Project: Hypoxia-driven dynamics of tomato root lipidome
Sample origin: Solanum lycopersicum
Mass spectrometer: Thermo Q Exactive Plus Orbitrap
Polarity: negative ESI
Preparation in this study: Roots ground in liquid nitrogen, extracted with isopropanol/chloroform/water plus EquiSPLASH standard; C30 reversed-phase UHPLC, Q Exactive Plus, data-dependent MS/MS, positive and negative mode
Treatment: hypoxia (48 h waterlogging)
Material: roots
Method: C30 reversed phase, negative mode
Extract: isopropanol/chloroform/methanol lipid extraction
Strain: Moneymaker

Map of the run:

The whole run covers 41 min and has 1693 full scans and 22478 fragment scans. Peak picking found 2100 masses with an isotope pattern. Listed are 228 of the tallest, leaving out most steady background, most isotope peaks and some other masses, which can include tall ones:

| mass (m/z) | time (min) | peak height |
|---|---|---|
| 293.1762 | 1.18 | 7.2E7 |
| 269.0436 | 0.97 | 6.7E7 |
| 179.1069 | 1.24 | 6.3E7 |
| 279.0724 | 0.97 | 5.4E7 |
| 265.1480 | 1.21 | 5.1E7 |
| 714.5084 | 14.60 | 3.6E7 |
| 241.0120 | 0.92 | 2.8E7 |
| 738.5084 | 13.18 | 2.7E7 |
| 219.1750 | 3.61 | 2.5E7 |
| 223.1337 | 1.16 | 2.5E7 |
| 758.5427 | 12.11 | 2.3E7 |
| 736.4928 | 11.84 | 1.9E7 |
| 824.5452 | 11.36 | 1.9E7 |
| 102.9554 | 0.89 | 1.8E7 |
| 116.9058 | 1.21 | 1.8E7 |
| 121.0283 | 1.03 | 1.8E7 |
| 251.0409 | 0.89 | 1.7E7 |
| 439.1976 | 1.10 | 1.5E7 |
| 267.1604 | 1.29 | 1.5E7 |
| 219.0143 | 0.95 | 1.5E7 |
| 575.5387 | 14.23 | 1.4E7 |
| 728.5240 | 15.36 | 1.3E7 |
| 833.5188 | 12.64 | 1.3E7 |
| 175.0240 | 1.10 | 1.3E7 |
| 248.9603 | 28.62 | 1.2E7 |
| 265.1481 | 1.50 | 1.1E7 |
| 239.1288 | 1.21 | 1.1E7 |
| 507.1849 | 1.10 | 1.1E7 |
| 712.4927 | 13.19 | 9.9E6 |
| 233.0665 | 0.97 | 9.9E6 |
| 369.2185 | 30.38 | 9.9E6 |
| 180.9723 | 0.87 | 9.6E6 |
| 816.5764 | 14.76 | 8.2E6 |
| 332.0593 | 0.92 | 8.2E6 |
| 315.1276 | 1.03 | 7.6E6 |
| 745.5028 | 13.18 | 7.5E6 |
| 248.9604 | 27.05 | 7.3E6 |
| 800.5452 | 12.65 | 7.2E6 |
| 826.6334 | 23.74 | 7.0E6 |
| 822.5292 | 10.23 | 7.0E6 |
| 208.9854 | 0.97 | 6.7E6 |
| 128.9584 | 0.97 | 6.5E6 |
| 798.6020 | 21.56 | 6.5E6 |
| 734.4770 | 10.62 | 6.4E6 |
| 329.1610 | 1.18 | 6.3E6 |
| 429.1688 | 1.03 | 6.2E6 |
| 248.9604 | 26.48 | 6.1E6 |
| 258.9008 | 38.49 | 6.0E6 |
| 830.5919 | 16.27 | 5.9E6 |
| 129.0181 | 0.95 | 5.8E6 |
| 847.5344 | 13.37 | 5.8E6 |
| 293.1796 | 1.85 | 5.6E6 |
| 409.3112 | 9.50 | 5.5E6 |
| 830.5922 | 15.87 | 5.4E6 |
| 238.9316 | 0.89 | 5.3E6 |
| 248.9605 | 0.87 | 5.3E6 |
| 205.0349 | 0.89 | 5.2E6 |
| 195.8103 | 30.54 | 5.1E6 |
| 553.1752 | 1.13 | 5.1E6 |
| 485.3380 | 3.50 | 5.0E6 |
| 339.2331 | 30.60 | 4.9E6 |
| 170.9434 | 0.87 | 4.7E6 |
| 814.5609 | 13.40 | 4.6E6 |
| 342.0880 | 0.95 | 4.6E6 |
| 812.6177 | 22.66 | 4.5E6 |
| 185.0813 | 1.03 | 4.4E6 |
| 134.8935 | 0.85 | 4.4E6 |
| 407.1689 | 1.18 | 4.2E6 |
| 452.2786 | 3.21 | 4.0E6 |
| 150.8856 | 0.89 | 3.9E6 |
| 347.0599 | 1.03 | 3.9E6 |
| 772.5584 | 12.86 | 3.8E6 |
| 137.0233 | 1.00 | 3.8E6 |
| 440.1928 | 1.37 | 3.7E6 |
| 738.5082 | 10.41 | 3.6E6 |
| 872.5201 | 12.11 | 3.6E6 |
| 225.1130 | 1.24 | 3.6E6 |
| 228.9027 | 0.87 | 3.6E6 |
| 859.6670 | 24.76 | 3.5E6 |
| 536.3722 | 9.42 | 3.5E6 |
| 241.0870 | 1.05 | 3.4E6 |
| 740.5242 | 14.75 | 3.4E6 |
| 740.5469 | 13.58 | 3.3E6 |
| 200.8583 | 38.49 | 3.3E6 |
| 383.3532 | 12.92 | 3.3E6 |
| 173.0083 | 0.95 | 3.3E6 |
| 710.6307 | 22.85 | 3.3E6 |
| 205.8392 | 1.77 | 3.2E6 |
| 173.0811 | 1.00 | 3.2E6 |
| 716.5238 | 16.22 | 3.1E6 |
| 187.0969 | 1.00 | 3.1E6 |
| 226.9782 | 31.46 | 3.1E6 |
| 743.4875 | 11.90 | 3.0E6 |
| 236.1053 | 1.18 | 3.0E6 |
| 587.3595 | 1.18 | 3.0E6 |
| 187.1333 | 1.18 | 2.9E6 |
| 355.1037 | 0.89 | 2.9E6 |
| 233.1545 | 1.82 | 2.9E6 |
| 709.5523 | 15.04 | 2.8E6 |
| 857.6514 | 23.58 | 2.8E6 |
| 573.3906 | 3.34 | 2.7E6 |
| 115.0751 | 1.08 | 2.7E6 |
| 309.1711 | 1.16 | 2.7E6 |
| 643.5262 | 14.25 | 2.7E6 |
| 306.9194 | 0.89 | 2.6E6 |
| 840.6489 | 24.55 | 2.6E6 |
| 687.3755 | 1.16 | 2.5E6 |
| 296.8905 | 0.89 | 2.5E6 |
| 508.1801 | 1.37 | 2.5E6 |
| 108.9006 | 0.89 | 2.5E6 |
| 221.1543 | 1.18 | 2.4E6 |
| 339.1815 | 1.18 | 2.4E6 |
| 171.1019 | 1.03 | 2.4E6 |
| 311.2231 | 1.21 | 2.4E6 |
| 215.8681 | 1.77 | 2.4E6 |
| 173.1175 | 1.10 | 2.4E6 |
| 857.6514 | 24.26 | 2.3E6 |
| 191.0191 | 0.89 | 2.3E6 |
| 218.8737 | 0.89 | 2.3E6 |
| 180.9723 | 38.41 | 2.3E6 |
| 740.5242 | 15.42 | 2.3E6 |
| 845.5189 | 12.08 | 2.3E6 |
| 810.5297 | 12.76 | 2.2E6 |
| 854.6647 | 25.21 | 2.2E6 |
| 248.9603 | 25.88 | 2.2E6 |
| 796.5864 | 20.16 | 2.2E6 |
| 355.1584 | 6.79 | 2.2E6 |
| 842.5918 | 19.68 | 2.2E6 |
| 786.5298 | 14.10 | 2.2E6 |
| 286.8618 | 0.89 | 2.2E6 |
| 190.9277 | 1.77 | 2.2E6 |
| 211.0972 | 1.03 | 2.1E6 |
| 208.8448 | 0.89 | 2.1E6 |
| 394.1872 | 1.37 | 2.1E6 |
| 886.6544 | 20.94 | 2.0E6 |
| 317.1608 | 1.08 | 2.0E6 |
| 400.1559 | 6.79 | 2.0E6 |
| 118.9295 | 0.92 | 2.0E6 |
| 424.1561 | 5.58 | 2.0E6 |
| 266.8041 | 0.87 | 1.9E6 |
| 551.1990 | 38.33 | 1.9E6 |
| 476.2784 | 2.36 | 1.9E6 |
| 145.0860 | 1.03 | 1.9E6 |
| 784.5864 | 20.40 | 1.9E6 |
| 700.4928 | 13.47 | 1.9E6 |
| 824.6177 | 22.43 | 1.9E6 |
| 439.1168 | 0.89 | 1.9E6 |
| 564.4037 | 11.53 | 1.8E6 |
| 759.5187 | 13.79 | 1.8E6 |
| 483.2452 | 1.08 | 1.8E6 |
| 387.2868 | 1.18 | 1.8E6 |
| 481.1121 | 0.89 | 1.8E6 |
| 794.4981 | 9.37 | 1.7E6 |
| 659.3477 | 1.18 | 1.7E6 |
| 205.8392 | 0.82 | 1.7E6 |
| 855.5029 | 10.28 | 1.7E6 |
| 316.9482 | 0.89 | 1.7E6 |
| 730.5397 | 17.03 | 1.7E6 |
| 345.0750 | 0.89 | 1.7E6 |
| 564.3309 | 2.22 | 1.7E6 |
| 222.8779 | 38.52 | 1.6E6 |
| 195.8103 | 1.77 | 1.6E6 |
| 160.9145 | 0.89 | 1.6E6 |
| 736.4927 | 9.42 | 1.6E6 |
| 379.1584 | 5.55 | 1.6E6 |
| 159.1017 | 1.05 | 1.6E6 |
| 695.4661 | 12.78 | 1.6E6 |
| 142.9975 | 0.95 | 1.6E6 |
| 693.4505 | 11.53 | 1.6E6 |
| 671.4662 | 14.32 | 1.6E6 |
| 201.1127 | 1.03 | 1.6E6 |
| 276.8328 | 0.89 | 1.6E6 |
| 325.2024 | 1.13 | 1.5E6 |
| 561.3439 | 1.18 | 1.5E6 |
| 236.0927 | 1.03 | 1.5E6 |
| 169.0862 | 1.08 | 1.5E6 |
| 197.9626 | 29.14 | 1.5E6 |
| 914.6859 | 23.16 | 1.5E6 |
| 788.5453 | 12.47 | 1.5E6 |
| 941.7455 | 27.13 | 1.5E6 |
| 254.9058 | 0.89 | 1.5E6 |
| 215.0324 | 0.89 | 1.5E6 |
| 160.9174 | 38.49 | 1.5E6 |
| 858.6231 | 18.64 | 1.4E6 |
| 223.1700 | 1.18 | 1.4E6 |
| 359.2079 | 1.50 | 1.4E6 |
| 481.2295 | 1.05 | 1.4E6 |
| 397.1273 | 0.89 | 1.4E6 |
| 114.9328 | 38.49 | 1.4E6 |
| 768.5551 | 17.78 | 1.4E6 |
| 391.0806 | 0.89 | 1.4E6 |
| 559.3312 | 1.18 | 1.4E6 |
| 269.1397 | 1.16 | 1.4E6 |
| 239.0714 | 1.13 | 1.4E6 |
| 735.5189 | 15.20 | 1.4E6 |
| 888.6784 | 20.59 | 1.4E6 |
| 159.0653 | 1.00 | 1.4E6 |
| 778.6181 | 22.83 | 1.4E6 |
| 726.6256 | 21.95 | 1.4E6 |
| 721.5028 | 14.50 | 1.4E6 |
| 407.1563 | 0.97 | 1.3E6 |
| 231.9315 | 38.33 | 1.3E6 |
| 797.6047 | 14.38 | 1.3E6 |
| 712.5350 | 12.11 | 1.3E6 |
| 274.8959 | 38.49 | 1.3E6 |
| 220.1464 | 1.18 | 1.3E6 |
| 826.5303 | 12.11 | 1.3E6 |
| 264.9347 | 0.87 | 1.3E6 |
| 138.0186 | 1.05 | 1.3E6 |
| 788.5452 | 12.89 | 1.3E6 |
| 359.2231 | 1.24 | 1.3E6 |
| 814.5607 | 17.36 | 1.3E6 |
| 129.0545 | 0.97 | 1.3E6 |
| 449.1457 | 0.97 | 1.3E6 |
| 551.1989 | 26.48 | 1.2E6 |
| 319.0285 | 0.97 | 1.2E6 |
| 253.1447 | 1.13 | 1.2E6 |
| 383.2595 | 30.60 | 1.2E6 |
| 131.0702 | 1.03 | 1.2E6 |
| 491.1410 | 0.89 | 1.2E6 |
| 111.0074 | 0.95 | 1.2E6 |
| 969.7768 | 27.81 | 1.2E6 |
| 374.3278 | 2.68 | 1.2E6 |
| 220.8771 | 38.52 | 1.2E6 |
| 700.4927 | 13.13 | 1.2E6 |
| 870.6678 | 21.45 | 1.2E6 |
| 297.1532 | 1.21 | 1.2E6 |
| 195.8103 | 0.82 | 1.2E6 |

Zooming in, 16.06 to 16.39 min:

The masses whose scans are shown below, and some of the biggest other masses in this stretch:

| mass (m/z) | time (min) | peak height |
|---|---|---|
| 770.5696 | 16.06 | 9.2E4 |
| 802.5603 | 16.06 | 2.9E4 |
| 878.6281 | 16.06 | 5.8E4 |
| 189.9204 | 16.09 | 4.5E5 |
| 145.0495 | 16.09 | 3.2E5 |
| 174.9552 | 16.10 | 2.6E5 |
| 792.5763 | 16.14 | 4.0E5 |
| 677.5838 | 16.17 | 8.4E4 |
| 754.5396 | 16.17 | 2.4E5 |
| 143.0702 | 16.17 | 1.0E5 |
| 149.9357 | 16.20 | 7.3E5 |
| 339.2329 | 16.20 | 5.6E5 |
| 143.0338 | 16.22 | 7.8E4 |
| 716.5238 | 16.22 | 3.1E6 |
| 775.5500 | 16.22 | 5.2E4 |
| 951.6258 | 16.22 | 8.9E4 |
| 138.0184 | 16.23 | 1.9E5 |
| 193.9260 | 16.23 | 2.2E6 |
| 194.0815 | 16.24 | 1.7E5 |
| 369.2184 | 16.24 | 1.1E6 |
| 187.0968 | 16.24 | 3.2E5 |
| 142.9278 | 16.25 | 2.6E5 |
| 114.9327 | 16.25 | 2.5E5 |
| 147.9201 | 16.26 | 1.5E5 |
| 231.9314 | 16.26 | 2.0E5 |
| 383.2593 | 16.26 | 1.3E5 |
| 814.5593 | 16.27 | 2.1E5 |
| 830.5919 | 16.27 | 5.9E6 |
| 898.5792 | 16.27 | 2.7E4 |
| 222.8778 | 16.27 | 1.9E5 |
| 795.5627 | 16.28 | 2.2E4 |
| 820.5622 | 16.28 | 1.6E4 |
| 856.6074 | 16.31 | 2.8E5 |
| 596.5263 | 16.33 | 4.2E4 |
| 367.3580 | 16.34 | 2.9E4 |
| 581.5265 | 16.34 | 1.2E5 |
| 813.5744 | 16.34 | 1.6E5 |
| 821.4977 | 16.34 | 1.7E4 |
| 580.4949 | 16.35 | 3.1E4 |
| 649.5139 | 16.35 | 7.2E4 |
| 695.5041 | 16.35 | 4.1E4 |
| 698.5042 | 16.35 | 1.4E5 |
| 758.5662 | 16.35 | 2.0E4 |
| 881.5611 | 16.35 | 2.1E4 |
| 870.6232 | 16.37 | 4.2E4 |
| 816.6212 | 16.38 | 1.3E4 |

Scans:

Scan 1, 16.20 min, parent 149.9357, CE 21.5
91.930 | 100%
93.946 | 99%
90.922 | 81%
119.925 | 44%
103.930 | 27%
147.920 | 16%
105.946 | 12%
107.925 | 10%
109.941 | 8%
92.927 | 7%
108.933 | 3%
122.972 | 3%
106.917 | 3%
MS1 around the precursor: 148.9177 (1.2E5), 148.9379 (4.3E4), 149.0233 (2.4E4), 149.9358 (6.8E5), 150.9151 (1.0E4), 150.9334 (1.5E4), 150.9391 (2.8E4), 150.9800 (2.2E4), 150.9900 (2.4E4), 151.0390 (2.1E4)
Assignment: Likely inorganic or metal-containing ion. Confidence 0.80.

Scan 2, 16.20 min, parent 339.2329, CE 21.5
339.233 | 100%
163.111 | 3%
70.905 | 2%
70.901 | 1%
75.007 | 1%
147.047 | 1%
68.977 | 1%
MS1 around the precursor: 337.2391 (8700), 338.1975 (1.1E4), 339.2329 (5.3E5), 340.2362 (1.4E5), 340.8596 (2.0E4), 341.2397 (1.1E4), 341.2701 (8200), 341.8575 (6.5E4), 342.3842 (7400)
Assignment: Composition C23H31O2-; not identified further.

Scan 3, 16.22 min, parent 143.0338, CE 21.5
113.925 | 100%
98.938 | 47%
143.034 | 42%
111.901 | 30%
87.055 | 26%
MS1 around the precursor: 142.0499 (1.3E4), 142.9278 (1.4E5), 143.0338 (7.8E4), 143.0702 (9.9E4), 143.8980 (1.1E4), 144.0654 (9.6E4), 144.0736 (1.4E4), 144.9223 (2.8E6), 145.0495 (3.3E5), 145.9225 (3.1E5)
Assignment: Likely inorganic or metal-containing ion. This scan alone may not settle the call. Confidence 0.78. The spectrum may be mixed.

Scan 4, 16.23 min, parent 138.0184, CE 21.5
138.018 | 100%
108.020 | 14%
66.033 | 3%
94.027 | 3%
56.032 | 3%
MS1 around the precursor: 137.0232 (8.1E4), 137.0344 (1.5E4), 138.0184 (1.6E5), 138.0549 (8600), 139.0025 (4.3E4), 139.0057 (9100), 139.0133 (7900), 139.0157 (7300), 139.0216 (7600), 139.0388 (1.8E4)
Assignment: Likely inorganic or metal-containing ion. This scan alone may not settle the call. Confidence 0.78.

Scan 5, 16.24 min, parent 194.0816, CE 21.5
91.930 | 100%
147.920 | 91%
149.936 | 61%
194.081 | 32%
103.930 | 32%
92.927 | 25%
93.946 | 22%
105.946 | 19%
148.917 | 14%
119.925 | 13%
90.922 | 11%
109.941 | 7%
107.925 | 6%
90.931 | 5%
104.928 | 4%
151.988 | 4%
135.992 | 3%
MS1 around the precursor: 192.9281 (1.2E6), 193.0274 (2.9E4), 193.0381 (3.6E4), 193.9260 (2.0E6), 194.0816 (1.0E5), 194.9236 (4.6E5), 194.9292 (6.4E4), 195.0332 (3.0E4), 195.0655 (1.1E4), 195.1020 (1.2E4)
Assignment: Likely inorganic or metal-containing ion. Confidence 0.80. The spectrum may be mixed.

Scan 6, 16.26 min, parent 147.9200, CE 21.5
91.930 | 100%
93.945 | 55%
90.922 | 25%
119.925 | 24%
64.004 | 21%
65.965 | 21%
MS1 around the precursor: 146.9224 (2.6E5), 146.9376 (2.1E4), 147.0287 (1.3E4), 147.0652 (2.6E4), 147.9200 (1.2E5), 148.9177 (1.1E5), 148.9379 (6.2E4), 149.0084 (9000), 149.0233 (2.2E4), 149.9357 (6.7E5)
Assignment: Likely inorganic or metal-containing ion. Confidence 0.80.

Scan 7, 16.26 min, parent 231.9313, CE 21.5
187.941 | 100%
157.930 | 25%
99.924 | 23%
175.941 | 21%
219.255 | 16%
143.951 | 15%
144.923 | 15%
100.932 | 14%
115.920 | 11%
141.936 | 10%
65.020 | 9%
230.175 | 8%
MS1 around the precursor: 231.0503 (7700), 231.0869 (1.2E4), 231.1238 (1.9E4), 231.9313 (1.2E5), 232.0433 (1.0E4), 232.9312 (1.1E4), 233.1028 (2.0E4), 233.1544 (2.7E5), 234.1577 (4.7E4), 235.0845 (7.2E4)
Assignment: Likely inorganic or metal-containing ion. Confidence 0.80.

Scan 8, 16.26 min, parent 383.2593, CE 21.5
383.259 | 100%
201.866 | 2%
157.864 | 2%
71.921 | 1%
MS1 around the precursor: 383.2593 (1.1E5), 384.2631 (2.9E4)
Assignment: Ion formula probably C25H35O3-.

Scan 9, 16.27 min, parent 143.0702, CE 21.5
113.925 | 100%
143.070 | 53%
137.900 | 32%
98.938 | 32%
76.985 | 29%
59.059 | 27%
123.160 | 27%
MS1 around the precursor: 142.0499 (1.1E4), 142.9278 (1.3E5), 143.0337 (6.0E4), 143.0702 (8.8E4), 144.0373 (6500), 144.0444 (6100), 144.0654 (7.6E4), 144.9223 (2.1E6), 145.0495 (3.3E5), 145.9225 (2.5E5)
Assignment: Likely inorganic or metal-containing ion. This scan alone may not settle the call. Confidence 0.78. The spectrum may be mixed.

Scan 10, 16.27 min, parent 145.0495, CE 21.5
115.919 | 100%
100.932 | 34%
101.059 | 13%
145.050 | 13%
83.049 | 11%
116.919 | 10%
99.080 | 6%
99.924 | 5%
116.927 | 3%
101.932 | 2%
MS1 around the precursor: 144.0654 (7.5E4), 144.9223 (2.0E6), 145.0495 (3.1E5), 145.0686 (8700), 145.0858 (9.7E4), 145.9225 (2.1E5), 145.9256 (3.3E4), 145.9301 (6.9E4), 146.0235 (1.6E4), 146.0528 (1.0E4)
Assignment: Likely inorganic or metal-containing ion. Confidence 0.80. The spectrum may be mixed.

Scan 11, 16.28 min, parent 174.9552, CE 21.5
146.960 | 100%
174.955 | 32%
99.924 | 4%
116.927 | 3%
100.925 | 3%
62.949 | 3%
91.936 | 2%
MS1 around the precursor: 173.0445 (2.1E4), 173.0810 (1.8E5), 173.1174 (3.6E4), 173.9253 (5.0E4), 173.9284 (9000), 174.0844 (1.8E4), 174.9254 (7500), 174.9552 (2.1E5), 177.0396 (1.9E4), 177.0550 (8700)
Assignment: Ion formula probably C4ClN2O4-. Confidence 0.63.
Fragment ions:
- 146.960: C3ClN2O3- loss of CO
- 174.955: C4ClN2O4- (precursor)
Candidates for C4HClN2O4 [M-H]-, with the chance of each:
- 1-chloro-1,3-diazinane-2,4,5,6-tetrone, O=C1NC(=O)N(Cl)C(=O)C1=O, p=0.13
- O=C1NC(=O)C(=O)N(Cl)C1=O (in silico), p=0.09
- other, p=0.78

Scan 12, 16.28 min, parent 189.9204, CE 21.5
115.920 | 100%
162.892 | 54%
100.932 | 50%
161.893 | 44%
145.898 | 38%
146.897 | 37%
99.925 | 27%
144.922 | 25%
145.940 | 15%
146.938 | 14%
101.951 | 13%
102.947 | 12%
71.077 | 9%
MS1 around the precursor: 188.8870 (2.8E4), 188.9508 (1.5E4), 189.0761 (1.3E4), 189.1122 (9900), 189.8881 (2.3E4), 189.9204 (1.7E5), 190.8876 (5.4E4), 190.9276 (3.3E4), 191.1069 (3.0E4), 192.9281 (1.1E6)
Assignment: Likely inorganic or metal-containing ion. Confidence 0.80.

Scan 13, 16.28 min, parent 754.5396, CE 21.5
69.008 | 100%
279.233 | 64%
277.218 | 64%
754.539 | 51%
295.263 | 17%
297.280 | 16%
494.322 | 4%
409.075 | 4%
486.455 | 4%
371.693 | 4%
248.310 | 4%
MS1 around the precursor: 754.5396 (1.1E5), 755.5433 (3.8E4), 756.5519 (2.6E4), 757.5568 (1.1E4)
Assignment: Composition C42H77NO8P-; not identified further. Confidence 1.00.
Fragment ions:
- 277.218: C18H29O2-
- 279.233: C18H31O2-
- 295.263: C19H35O2-
- 297.280: C19H37O2-
- 754.539: C42H77NO8P- (precursor)

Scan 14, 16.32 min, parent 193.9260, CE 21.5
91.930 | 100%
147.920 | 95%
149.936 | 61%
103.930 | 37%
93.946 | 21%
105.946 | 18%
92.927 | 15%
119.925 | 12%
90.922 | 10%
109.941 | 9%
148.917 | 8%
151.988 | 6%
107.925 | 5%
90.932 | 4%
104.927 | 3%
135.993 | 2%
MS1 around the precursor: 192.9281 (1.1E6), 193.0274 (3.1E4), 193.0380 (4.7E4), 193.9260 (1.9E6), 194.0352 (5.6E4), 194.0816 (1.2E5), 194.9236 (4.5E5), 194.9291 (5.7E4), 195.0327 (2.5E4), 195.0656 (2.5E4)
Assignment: Likely inorganic or metal-containing ion. Confidence 0.80.

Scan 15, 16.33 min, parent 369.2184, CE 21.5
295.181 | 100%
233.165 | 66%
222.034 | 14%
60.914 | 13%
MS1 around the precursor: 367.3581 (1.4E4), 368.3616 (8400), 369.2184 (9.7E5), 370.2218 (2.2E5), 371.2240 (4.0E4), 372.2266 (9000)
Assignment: Ion formula probably C22H29N2O3-. This scan alone may not settle the call. Confidence 0.77.
Fragment ions:
- 295.181: C19H23N2O- loss of C3H6O2

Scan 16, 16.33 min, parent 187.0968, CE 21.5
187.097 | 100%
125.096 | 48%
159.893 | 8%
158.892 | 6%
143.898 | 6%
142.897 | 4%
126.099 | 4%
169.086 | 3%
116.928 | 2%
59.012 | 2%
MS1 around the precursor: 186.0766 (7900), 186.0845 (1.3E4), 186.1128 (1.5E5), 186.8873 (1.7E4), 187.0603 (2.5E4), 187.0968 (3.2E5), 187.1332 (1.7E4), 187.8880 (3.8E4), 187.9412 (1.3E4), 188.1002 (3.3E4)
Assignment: Likely inorganic or metal-containing ion. This scan alone may not settle the call. Confidence 0.78.

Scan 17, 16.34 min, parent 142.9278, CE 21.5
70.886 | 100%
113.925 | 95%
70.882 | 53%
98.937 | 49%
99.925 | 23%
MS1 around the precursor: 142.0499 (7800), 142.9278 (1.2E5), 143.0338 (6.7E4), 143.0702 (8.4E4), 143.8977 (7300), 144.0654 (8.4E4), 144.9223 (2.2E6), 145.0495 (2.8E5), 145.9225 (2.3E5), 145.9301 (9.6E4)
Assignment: Likely inorganic or metal-containing ion. Confidence 0.80. The spectrum may be mixed.

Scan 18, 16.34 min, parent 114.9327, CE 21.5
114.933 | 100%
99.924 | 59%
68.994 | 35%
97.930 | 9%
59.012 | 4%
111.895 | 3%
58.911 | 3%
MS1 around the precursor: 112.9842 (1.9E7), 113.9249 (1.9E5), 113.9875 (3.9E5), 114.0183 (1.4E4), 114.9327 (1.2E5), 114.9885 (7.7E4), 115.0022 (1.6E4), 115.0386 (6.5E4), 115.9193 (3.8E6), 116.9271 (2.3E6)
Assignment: Likely inorganic or metal-containing ion. This scan alone may not settle the call. Confidence 0.78. The spectrum may be mixed.

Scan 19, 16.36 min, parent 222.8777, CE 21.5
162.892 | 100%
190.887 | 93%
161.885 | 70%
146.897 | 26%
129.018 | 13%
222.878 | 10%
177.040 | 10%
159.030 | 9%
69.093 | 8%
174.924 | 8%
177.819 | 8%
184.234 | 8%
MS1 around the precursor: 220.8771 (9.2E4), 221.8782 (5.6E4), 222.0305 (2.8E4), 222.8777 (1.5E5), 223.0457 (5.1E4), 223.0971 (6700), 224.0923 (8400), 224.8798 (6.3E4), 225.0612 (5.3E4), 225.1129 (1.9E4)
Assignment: Likely inorganic or metal-containing ion. Confidence 0.80.

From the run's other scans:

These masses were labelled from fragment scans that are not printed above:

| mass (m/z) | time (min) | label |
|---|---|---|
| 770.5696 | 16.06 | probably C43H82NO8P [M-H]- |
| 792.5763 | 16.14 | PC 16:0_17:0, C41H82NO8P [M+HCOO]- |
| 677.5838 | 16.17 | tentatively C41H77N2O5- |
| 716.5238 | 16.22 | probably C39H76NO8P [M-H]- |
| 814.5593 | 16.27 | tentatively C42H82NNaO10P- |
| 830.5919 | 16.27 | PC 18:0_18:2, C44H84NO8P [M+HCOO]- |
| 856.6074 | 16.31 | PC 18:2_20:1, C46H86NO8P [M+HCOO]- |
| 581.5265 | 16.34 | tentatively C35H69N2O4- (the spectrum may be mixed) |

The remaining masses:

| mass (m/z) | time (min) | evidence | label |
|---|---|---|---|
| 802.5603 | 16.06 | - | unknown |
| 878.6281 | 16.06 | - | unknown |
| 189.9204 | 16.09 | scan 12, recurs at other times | probably an inorganic or metal-containing ion (perhaps background, or a peak's tail) |
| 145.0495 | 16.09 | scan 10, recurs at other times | probably an inorganic or metal-containing ion (perhaps background, or a peak's tail) |
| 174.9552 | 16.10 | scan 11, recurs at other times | tentatively C4ClN2O4- (perhaps background, or a peak's tail) |
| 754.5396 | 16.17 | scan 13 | C42H77NO8P- |
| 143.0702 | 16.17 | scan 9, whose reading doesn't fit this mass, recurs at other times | unknown (perhaps background, or a peak's tail) |
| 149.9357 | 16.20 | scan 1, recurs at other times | probably an inorganic or metal-containing ion (perhaps background, or a peak's tail) |
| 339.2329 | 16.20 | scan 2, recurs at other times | probably C23H31O2- (perhaps background, or a peak's tail) |
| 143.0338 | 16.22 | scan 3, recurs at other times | probably an inorganic or metal-containing ion (perhaps background, or a peak's tail) |
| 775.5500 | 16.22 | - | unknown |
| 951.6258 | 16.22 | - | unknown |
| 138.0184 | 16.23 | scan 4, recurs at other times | probably an inorganic or metal-containing ion (perhaps background, or a peak's tail) |
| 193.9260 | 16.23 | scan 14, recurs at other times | probably an inorganic or metal-containing ion (perhaps background, or a peak's tail) |
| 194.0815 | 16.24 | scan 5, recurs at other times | probably an inorganic or metal-containing ion (perhaps background, or a peak's tail) |
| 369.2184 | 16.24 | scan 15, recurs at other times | tentatively C22H29N2O3- (perhaps background, or a peak's tail) |
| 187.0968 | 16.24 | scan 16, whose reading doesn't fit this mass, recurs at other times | unknown (perhaps background, or a peak's tail) |
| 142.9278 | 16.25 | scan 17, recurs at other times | probably an inorganic or metal-containing ion (perhaps background, or a peak's tail) |
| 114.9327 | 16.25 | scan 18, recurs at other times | probably an inorganic or metal-containing ion (perhaps background, or a peak's tail) |
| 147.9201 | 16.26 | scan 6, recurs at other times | probably an inorganic or metal-containing ion (perhaps background, or a peak's tail) |
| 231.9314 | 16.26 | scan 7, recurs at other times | probably an inorganic or metal-containing ion (perhaps background, or a peak's tail) |
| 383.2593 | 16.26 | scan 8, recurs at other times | tentatively C25H35O3- (perhaps background, or a peak's tail) |
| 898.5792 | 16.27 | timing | probably [M+HCOO+HCOONa]- of the molecule that gives 830.5919 (PC 18:0_18:2) |
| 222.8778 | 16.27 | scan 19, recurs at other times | probably an inorganic or metal-containing ion (perhaps background, or a peak's tail) |
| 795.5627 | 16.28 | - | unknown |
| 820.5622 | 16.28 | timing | probably [M+Cl]- of the molecule that gives 830.5919 (PC 18:0_18:2) |
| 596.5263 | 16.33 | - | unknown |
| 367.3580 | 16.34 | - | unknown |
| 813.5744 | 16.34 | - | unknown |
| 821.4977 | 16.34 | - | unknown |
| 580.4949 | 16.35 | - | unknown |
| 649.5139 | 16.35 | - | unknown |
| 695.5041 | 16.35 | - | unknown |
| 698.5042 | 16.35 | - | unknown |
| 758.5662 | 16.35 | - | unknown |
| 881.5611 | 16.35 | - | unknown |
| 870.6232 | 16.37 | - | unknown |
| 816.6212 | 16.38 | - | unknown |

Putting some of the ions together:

- At 16.27 min, 3 masses probably come from one molecule, PC 18:0_18:2 (C44H84NO8P): 830.5919 [M+HCOO]-, 820.5622 [M+Cl]- and 898.5792 [M+HCOO+HCOONa]-.